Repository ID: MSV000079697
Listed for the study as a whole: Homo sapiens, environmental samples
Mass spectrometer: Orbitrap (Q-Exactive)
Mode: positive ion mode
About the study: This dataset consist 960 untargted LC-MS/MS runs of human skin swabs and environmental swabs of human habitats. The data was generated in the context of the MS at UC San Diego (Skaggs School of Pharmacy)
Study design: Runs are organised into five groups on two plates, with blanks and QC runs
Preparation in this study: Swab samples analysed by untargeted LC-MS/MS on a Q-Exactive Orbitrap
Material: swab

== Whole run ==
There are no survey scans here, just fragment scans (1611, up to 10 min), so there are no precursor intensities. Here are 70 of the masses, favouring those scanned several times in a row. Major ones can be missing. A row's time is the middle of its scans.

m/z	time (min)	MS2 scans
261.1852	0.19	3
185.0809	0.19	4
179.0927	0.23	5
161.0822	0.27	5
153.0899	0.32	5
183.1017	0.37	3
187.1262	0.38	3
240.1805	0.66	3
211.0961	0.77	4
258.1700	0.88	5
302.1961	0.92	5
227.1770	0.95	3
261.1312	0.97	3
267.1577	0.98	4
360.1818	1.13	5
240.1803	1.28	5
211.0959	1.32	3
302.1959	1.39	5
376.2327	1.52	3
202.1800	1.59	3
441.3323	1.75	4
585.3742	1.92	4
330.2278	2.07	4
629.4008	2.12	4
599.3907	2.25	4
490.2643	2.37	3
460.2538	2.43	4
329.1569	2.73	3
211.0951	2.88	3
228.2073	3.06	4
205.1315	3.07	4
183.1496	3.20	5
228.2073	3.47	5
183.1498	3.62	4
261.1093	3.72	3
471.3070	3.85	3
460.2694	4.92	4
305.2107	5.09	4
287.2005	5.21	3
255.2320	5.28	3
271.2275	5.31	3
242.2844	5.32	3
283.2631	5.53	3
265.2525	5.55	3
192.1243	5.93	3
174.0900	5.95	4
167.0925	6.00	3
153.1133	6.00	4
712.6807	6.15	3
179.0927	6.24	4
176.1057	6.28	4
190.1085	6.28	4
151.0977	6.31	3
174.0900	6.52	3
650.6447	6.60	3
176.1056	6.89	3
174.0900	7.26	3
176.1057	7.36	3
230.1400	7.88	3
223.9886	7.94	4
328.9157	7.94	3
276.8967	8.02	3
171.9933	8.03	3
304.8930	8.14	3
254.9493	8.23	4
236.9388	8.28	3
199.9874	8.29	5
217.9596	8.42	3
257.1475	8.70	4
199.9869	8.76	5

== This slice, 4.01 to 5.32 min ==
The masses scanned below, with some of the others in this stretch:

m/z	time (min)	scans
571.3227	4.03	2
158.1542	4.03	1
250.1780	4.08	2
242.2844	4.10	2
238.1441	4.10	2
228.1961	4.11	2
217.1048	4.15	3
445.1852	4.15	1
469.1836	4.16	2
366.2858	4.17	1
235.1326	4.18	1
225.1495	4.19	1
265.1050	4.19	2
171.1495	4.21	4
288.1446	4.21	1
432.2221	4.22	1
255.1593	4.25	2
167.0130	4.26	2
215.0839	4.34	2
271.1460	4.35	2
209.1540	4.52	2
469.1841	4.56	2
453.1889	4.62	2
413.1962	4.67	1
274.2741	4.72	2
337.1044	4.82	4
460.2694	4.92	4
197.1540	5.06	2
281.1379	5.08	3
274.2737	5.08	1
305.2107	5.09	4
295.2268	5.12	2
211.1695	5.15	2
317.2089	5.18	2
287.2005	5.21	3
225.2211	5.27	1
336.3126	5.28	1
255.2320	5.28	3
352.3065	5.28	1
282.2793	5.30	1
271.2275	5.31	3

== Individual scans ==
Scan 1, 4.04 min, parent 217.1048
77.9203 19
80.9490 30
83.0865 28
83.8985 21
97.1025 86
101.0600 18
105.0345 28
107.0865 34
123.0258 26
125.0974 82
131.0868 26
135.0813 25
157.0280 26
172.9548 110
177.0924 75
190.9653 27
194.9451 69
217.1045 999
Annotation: By mass alone: 107.0865 C8H11+. Formula: undetermined. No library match.

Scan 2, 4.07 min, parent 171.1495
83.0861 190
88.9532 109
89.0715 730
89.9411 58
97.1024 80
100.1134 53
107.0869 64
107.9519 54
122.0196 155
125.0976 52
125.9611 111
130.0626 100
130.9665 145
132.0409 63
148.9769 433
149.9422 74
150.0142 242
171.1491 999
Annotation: Ion C9H19N2O+, likely [M+H]+ of C9H18N2O; structure open.

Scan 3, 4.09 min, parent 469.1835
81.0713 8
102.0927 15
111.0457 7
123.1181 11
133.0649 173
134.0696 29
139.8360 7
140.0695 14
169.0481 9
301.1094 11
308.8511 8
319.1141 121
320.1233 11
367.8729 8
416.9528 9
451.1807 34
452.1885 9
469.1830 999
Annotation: Composition C24H30NaO8+; not identified further. This ion alone may not settle the call.

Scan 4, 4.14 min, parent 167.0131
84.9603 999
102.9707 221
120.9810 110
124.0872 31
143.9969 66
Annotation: Reads as inorganic or metal-containing ion.

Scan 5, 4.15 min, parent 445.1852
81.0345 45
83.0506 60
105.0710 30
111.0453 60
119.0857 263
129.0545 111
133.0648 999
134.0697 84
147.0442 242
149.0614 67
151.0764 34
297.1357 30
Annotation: Composition C24H29O8+; not identified further. A better scan would help confirm this.

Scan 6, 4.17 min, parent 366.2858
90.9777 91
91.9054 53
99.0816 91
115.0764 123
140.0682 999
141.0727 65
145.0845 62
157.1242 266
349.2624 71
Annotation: Composition C18H40NO6+; not identified further. A better scan would help confirm this. Much of the strong signal is not assigned to this ion.

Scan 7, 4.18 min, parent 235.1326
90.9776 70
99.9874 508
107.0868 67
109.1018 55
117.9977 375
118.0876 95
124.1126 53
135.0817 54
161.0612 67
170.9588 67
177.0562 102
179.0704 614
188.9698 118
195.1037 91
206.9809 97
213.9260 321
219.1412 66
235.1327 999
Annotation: Mass differences fit C4H8 to 179.0704. Best ion formula, uncertain: C14H19O3+.

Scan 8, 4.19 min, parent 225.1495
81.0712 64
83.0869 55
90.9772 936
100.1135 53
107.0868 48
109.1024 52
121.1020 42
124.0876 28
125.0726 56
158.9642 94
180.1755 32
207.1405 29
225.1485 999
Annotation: Composition C13H21O3+; not identified further. A better scan would help confirm this.

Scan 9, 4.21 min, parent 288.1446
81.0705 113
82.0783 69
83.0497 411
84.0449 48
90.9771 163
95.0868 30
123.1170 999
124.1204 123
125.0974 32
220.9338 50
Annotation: Best ion formula, uncertain: C13H22NO6+.

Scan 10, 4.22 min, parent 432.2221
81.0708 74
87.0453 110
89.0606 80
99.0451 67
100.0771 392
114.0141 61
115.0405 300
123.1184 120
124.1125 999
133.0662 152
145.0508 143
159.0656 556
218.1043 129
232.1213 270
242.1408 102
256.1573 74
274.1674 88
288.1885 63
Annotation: By mass alone: 124.1125 C8H14N+, 89.0606 C4H9O2+, 81.0708 C6H9+. Formula: undetermined. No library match.

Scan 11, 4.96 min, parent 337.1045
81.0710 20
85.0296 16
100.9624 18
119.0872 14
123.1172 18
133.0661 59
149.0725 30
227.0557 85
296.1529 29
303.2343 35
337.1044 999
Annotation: Best ion formula, uncertain: C18H18NaO5+. A better scan would help confirm this.

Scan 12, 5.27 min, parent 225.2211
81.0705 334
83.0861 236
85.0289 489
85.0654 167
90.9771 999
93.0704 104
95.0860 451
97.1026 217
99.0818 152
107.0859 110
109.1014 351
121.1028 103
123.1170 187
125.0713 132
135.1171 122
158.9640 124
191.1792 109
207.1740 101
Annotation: Ion C15H29O+, likely [M+H]+ of C15H28O; structure open.

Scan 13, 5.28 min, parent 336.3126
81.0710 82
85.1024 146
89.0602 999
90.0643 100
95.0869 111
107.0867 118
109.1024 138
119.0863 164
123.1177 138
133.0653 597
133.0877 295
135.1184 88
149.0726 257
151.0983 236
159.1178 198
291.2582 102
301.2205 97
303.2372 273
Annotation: Best ion formula, uncertain: C18H42NO4+. A better scan would help confirm this.

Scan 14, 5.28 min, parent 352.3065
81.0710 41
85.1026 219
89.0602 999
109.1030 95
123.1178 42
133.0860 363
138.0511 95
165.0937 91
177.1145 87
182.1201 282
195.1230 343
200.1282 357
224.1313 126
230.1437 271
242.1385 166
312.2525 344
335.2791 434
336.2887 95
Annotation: Best ion formula, uncertain: C18H42NO5+. A better scan would help confirm this.

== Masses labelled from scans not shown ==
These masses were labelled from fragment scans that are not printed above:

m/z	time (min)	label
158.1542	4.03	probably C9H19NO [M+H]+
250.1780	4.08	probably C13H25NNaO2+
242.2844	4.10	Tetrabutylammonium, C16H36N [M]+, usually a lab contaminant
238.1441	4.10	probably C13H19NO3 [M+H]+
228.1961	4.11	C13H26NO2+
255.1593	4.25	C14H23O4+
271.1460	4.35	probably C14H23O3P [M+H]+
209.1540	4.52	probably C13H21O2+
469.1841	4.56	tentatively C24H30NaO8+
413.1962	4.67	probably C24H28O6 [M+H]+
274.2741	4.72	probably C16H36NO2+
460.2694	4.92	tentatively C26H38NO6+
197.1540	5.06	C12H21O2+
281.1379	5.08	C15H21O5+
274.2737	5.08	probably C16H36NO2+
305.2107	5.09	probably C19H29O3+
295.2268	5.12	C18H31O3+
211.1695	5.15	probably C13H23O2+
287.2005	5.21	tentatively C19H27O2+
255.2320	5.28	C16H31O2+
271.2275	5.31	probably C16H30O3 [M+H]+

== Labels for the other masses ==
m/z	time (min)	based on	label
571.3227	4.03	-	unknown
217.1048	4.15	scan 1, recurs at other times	unknown (perhaps background, or a peak's tail)
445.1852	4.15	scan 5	probably C24H29O8+
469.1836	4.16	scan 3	probably C24H30NaO8+
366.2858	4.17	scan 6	probably C18H40NO6+ (the spectrum may be mixed)
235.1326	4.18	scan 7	tentatively C14H19O3+
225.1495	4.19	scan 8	probably C13H21O3+
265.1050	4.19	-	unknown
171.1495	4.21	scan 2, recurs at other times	probably C9H18N2O [M+H]+ (perhaps background, or a peak's tail)
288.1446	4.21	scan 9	tentatively C13H22NO6+
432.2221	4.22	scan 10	unknown
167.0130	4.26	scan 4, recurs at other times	probably an inorganic or metal-containing ion (perhaps background, or a peak's tail)
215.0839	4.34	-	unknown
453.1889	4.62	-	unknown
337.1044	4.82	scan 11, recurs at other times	tentatively C18H18NaO5+ (perhaps background, or a peak's tail)
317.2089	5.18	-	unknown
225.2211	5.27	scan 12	probably C15H28O [M+H]+
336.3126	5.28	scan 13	tentatively C18H42NO4+
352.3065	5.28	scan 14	tentatively C18H42NO5+
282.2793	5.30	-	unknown